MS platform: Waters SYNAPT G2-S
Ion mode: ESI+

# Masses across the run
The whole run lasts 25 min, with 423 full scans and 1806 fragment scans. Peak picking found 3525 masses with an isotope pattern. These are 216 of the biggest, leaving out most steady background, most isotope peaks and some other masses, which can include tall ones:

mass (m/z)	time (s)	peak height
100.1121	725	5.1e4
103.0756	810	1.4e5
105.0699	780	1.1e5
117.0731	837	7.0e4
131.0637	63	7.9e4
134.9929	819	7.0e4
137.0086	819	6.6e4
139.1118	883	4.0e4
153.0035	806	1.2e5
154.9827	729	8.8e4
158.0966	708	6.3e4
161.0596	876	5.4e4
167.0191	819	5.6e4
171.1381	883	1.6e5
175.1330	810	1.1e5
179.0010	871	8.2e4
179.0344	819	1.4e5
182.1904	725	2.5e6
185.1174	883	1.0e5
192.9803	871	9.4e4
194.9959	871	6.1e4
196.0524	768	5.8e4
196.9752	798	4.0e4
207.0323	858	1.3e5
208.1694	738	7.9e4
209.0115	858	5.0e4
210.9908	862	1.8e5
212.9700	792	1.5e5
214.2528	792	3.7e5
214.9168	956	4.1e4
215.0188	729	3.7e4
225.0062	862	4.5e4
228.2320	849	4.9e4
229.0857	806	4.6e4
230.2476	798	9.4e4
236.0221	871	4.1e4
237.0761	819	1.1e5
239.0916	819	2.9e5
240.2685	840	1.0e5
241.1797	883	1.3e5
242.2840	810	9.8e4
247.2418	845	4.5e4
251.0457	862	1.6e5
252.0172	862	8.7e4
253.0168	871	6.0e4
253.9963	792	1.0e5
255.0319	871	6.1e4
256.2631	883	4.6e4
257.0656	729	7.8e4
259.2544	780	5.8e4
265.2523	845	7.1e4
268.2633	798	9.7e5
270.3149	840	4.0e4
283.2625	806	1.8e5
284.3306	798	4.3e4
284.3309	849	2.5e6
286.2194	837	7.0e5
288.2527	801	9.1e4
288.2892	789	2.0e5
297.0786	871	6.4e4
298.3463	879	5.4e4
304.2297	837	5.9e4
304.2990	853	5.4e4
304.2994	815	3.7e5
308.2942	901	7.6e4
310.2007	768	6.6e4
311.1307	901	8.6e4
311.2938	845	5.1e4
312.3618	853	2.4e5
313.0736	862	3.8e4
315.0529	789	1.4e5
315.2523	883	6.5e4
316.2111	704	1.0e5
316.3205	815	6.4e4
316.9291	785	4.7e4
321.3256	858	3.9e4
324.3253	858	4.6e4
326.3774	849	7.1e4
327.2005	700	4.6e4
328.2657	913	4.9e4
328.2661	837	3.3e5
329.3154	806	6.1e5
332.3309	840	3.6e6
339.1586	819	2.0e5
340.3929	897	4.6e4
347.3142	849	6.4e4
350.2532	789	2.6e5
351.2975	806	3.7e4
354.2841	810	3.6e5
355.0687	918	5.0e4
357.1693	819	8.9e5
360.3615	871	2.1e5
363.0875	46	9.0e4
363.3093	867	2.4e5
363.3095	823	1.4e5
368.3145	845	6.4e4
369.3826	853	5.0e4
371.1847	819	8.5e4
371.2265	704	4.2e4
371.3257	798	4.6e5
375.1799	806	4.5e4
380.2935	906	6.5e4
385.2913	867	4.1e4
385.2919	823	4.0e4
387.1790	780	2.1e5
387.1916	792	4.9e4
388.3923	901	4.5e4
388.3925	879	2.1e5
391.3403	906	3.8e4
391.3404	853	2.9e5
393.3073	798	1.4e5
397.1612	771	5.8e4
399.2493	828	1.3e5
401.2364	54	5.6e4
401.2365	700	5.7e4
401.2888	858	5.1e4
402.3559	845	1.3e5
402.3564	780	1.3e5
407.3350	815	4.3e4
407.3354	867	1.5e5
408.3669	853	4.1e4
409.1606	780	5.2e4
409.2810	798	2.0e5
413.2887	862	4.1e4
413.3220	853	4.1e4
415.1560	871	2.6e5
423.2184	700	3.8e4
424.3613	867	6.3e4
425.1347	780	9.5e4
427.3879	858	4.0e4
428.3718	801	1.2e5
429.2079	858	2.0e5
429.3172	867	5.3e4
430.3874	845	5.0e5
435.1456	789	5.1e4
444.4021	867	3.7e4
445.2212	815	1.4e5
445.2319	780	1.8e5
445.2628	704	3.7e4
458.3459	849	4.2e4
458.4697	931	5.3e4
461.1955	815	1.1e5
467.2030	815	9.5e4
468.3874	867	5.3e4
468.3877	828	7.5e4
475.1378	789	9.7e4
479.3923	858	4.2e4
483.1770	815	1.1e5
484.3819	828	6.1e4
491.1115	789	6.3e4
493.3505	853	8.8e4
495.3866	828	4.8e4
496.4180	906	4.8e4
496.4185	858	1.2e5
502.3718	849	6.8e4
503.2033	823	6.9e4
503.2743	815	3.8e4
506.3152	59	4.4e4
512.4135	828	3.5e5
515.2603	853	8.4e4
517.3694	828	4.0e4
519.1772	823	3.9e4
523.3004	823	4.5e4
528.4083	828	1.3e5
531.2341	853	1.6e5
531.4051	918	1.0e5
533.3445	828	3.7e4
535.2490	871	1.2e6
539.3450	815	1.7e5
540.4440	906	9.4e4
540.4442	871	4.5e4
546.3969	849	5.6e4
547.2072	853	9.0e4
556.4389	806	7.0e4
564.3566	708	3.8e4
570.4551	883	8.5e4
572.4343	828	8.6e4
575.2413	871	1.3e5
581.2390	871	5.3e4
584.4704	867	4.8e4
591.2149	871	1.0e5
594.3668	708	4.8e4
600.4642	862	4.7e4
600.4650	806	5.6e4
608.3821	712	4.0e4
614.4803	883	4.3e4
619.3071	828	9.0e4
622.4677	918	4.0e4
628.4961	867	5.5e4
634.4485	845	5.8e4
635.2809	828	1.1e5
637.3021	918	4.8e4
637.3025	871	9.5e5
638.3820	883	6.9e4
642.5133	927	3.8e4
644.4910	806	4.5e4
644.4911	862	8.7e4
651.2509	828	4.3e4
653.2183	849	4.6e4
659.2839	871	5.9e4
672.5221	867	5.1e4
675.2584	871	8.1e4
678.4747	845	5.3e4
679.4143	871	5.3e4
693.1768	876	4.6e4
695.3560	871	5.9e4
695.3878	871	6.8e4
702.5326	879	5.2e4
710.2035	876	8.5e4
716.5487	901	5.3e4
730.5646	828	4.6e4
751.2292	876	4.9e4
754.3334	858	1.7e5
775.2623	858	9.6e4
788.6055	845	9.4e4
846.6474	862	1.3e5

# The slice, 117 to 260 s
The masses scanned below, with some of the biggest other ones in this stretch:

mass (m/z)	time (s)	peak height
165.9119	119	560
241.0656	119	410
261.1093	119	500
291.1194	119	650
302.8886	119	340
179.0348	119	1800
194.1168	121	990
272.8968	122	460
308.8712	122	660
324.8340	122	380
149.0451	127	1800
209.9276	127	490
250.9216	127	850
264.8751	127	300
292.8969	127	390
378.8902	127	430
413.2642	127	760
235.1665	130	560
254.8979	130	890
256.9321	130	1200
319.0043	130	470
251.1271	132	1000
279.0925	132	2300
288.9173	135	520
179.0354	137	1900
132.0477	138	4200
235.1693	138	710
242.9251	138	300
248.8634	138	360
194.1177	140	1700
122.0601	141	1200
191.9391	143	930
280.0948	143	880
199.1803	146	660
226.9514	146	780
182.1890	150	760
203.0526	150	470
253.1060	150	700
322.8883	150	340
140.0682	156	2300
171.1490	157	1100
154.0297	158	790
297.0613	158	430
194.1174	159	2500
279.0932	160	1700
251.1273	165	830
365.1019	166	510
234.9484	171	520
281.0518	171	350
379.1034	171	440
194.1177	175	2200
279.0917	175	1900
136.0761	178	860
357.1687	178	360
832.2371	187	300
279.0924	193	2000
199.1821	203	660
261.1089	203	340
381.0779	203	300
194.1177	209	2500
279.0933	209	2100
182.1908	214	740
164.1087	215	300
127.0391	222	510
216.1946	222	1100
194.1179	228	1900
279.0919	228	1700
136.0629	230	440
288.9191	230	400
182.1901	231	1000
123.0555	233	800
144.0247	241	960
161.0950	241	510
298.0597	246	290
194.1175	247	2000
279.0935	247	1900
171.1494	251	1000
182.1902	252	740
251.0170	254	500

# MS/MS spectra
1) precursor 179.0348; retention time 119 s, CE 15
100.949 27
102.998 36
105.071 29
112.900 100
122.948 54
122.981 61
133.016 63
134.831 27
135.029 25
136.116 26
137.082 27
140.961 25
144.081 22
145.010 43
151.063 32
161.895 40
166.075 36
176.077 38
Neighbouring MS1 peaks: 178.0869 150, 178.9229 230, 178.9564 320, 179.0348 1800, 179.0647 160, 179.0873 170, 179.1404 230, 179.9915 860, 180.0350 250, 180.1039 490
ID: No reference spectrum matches. No confident formula. The spectrum may be mixed.

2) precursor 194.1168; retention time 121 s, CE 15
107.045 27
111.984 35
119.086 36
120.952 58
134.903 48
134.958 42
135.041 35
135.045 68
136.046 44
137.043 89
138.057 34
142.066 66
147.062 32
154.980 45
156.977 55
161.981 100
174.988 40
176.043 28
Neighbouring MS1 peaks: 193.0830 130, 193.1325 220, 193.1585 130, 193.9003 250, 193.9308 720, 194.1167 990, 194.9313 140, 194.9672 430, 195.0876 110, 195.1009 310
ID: Ion formula probably C11H16NO2+. Much of the strong signal is not assigned to this ion. The spectrum may be mixed.

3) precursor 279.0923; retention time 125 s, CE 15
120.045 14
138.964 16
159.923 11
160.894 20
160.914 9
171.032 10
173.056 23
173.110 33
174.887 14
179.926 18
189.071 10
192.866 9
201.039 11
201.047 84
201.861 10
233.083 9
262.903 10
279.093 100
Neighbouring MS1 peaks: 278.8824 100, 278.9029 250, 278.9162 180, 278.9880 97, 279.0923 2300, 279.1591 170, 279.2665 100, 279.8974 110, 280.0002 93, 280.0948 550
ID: [M+H]+ of C18H15OP; best candidate, uncertain: Triphenylphosphine oxide, O=P(c1ccccc1)(c1ccccc1)c1ccccc1.

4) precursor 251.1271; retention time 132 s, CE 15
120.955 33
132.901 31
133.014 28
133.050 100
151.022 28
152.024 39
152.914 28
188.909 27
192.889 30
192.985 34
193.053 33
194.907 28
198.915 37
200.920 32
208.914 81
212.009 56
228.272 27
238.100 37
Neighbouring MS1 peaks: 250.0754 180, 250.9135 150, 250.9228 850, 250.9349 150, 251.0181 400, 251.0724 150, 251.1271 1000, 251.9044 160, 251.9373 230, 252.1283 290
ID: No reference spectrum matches. No confident formula. The spectrum may be mixed.

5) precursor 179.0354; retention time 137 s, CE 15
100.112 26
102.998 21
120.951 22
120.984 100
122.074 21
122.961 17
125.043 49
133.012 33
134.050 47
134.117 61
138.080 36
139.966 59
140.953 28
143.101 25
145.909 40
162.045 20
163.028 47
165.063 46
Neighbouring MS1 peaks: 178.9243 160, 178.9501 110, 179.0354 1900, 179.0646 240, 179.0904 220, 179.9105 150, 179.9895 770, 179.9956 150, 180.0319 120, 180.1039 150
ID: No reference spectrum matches. No confident formula. The spectrum may be mixed.

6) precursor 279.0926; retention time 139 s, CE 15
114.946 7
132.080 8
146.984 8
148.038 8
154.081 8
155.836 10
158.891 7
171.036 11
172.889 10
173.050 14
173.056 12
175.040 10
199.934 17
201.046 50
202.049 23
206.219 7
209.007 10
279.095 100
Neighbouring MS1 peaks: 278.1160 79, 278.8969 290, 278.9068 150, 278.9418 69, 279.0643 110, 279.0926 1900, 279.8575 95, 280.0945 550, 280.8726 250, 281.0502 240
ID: [M+H]+ of C18H15OP; best candidate, uncertain: Triphenylphosphine oxide, O=P(c1ccccc1)(c1ccccc1)c1ccccc1.

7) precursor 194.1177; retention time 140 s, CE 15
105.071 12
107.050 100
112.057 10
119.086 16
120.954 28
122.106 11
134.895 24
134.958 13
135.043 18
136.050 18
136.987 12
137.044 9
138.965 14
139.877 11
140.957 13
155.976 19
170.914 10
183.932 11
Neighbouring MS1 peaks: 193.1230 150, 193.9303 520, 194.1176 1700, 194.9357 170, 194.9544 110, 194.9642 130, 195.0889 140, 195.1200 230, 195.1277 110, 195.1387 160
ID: Ion formula probably C11H16NO2+. Much of the strong signal is not assigned to this ion.

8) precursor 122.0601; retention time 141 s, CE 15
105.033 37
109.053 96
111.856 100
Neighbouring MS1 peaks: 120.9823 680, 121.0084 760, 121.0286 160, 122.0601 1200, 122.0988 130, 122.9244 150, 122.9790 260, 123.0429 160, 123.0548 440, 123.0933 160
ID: Ion formula probably C7H8NO+. (p = 0.54).
Ranked candidates for C7H7NO [M+H]+:
2-(methylideneamino)phenol, C=Nc1ccccc1O 0.09
Benzamide, NC(=O)c1ccccc1 0.05
none of these 0.86
Fragment ions:
105.033: C7H5O+ (loss of NH3)
109.053: C6H7NO+•

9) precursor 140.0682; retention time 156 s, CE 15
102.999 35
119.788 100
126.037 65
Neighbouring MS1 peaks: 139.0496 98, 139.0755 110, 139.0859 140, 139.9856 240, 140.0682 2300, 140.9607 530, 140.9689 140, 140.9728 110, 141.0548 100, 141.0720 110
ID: Ion formula probably C5H11NNaO2+. Another ion of the same compound would help confirm this. Much of the strong signal is not assigned to this ion.

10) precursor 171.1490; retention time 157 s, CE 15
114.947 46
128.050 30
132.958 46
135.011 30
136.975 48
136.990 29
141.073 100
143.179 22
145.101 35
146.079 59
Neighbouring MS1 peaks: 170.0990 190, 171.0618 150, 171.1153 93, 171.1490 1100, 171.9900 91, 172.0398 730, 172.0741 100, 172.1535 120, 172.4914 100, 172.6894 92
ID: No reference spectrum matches. No confident formula.

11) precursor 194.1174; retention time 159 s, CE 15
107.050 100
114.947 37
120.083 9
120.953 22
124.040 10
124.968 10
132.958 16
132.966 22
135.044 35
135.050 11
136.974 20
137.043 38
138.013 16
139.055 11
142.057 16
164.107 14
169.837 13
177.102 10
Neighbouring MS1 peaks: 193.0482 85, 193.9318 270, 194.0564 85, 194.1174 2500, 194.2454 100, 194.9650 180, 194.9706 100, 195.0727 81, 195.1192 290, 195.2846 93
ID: Ion formula probably C11H16NO2+. Much of the strong signal is not assigned to this ion.

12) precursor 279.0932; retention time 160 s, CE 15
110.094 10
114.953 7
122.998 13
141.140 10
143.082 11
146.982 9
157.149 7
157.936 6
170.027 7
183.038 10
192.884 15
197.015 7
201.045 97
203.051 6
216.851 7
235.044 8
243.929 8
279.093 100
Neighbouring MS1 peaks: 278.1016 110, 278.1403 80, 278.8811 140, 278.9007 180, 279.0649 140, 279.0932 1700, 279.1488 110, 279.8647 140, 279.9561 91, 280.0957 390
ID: Ion formula probably C18H16OP+.

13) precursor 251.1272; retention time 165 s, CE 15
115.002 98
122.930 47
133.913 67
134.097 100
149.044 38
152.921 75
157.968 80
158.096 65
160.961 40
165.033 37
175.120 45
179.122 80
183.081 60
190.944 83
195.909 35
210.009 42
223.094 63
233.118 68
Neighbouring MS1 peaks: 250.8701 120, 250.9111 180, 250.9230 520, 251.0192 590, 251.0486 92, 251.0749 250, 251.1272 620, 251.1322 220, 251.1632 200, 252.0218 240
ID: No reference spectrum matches. No confident formula. Losses from the precursor: H2O to 233.118. The spectrum may be mixed.

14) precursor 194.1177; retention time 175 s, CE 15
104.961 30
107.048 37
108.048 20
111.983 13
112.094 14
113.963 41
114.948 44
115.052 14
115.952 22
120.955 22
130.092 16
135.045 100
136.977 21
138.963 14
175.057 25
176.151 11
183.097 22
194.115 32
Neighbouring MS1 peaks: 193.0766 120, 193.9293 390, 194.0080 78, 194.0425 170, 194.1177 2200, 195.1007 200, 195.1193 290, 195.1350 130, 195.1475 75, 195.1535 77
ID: Ion formula probably C11H16NO2+. The call may need more than this one scan. Much of the strong signal is not assigned to this ion.

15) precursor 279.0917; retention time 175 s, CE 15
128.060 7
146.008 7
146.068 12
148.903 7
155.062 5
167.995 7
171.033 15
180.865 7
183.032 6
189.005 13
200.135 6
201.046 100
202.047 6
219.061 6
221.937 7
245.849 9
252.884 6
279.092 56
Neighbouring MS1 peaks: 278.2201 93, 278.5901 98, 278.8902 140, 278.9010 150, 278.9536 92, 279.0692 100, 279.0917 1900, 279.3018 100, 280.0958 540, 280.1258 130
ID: [M+H]+ of C18H15OP; best candidate, uncertain: Triphenylphosphine oxide, O=P(c1ccccc1)(c1ccccc1)c1ccccc1. (p = 0.62). Class: Benzene and substituted derivatives.
Ranked candidates for C18H15OP [M+H]+:
Triphenylphosphine oxide, O=P(c1ccccc1)(c1ccccc1)c1ccccc1 0.62
none of these 0.38
Fragment ions:
201.046: C12H10OP+ (loss of C6H6)
279.092: C18H16OP+ precursor

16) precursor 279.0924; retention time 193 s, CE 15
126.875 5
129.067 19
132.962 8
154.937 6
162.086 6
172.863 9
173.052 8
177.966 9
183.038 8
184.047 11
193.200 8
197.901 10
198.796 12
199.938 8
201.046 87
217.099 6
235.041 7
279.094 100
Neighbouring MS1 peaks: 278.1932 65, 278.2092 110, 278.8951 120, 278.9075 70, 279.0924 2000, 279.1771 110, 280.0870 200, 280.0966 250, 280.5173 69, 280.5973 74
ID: [M+H]+ of C18H15OP; best candidate, uncertain: Triphenylphosphine oxide, O=P(c1ccccc1)(c1ccccc1)c1ccccc1. (p = 0.62). Class: Benzene and substituted derivatives.
Ranked candidates for C18H15OP [M+H]+:
Triphenylphosphine oxide, O=P(c1ccccc1)(c1ccccc1)c1ccccc1 0.62
2-diphenylphosphanylphenol, Oc1ccccc1P(c1ccccc1)c1ccccc1 0.03
none of these 0.35
Fragment ions:
201.046: C12H10OP+ (loss of C6H6)
279.094: C18H16OP+ precursor

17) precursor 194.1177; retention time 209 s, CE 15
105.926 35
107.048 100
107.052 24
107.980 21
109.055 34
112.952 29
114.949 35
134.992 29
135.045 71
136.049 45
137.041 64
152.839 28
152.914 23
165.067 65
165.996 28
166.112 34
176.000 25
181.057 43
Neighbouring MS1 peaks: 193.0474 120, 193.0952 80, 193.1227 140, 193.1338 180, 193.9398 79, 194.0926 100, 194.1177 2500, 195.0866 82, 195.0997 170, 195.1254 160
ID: Ion formula probably C11H16NO2+. The call may need more than this one scan. Much of the strong signal is not assigned to this ion.

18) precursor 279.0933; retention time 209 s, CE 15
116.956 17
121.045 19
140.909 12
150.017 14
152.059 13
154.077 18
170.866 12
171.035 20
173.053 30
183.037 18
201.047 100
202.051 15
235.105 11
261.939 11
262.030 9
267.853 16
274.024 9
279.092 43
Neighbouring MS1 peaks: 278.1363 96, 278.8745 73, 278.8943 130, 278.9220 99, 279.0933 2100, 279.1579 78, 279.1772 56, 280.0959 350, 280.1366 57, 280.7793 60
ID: [M+H]+ of C18H15OP; best candidate, uncertain: Triphenylphosphine oxide, O=P(c1ccccc1)(c1ccccc1)c1ccccc1.

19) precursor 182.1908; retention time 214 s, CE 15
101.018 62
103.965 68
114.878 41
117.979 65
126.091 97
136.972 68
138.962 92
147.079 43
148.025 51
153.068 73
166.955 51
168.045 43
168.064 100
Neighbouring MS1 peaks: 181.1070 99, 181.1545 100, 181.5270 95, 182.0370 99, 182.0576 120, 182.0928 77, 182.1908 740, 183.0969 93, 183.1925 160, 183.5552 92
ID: Ion formula probably C12H24N+. This scan alone may not settle the call. Much of the strong signal is not assigned to this ion. The spectrum may be mixed.

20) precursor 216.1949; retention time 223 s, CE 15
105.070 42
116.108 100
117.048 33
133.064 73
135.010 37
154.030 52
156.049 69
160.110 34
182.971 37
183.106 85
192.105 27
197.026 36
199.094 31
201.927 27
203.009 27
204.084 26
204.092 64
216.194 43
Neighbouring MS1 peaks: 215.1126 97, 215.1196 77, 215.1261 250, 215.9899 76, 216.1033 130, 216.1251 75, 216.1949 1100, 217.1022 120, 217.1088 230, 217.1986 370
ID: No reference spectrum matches. No confident formula.

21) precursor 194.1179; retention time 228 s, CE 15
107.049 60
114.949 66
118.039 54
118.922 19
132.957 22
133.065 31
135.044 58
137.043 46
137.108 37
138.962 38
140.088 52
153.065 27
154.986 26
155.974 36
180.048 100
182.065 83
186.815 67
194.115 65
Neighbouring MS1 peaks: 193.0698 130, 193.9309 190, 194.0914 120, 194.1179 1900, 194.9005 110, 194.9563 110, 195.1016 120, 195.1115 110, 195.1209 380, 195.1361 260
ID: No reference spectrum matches. No confident formula. Losses from the precursor: 3 H2O to 140.088.

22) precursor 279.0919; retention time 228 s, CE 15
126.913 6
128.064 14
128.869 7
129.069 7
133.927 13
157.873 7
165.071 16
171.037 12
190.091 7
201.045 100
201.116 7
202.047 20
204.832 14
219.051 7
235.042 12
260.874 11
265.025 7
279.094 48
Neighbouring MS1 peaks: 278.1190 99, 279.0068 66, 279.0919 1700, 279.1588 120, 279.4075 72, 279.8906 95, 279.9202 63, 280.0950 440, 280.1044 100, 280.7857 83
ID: Composition C18H16OP+; not identified further.

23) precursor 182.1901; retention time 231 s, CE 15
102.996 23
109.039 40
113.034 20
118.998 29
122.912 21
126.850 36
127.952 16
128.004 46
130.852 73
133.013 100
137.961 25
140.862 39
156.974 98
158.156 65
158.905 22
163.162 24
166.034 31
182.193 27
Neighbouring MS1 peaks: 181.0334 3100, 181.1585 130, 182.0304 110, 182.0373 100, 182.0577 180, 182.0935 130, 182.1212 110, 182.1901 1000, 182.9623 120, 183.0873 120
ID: Ion formula probably C12H24N+. Much of the strong signal is not assigned to this ion. The spectrum may be mixed.

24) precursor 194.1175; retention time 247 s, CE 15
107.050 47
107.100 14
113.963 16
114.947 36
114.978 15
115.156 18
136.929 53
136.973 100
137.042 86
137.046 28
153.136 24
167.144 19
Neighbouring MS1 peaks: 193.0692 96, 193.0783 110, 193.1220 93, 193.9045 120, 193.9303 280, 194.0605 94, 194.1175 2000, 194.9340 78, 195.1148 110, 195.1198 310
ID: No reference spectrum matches. No confident formula.

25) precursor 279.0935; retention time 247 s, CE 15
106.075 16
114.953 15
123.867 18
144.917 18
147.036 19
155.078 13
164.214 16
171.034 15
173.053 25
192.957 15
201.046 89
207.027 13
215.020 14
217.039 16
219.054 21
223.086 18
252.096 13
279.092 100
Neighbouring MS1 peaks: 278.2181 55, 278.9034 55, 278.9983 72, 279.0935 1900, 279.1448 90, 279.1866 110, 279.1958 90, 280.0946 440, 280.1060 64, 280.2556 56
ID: [M+H]+ of C18H15OP; best candidate, uncertain: Triphenylphosphine oxide, O=P(c1ccccc1)(c1ccccc1)c1ccccc1. Much of the strong signal is not assigned to this ion.

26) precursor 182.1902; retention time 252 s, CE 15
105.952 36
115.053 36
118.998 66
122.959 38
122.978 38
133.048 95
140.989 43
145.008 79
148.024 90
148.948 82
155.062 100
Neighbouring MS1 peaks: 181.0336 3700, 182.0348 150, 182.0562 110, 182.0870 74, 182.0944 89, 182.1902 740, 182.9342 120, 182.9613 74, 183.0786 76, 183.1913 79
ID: Ion formula probably C12H24N+. Much of the strong signal is not assigned to this ion. The spectrum may be mixed.

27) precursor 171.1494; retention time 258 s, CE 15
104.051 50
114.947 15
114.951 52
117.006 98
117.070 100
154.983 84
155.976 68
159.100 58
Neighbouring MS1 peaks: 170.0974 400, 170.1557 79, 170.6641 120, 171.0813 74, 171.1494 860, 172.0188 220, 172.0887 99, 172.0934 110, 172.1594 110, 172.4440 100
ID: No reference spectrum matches. No confident formula.

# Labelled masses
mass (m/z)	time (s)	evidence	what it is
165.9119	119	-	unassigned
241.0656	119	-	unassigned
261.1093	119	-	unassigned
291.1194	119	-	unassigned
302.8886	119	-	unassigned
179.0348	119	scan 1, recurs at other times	unassigned (perhaps background, or a peak's tail)
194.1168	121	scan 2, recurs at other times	tentatively C11H16NO2+ (the spectrum may be mixed) (perhaps background, or a peak's tail)
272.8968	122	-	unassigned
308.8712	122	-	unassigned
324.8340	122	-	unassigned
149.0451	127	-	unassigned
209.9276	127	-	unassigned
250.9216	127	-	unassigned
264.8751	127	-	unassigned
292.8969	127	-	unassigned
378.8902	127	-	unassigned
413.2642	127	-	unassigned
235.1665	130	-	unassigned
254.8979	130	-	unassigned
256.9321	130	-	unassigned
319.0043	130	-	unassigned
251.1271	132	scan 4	unassigned
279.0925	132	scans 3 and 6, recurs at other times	tentatively Triphenylphosphine oxide, C18H15OP [M+H]+, usually a lab contaminant (perhaps background, or a peak's tail)
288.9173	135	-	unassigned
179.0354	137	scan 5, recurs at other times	unassigned (perhaps background, or a peak's tail)
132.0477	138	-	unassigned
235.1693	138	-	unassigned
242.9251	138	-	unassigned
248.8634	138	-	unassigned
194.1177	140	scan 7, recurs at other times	tentatively C11H16NO2+ (the spectrum may be mixed) (perhaps background, or a peak's tail)
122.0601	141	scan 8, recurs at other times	tentatively C7H8NO+ (perhaps background, or a peak's tail)
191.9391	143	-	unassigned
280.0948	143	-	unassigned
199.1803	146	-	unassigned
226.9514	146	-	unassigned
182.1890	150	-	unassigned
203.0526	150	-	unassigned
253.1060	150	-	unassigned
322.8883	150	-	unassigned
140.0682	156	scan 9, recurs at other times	tentatively C5H11NNaO2+ (the spectrum may be mixed) (perhaps background, or a peak's tail)
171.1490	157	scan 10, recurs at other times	unassigned (perhaps background, or a peak's tail)
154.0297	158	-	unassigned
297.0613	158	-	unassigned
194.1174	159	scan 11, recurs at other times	tentatively C11H16NO2+ (the spectrum may be mixed) (perhaps background, or a peak's tail)
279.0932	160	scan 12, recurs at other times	tentatively C18H16OP+ (perhaps background, or a peak's tail)
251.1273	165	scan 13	unassigned
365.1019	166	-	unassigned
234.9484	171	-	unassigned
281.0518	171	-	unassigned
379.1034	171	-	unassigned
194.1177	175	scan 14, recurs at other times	tentatively C11H16NO2+ (the spectrum may be mixed) (perhaps background, or a peak's tail)
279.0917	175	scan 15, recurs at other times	tentatively Triphenylphosphine oxide, C18H15OP [M+H]+, usually a lab contaminant (perhaps background, or a peak's tail)
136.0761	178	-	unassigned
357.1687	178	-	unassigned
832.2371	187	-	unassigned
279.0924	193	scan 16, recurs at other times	tentatively Triphenylphosphine oxide, C18H15OP [M+H]+, usually a lab contaminant (perhaps background, or a peak's tail)
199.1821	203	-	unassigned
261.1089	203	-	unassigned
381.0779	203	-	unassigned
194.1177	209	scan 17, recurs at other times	tentatively C11H16NO2+ (the spectrum may be mixed) (perhaps background, or a peak's tail)
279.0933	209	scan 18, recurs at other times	tentatively Triphenylphosphine oxide, C18H15OP [M+H]+, usually a lab contaminant (perhaps background, or a peak's tail)
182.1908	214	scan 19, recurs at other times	tentatively C12H24N+ (the spectrum may be mixed) (perhaps background, or a peak's tail)
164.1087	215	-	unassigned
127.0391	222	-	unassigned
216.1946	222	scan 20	unassigned
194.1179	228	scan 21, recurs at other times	unassigned (perhaps background, or a peak's tail)
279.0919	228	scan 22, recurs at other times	probably C18H16OP+ (perhaps background, or a peak's tail)
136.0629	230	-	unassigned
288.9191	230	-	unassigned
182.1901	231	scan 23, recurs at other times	tentatively C12H24N+ (the spectrum may be mixed) (perhaps background, or a peak's tail)
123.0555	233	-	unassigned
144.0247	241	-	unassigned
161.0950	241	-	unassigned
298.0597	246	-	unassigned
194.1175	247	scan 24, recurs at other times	unassigned (perhaps background, or a peak's tail)
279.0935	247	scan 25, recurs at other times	tentatively Triphenylphosphine oxide, C18H15OP [M+H]+ (the spectrum may be mixed), usually a lab contaminant (perhaps background, or a peak's tail)
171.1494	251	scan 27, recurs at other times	unassigned (perhaps background, or a peak's tail)
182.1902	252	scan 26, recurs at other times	tentatively C12H24N+ (the spectrum may be mixed) (perhaps background, or a peak's tail)
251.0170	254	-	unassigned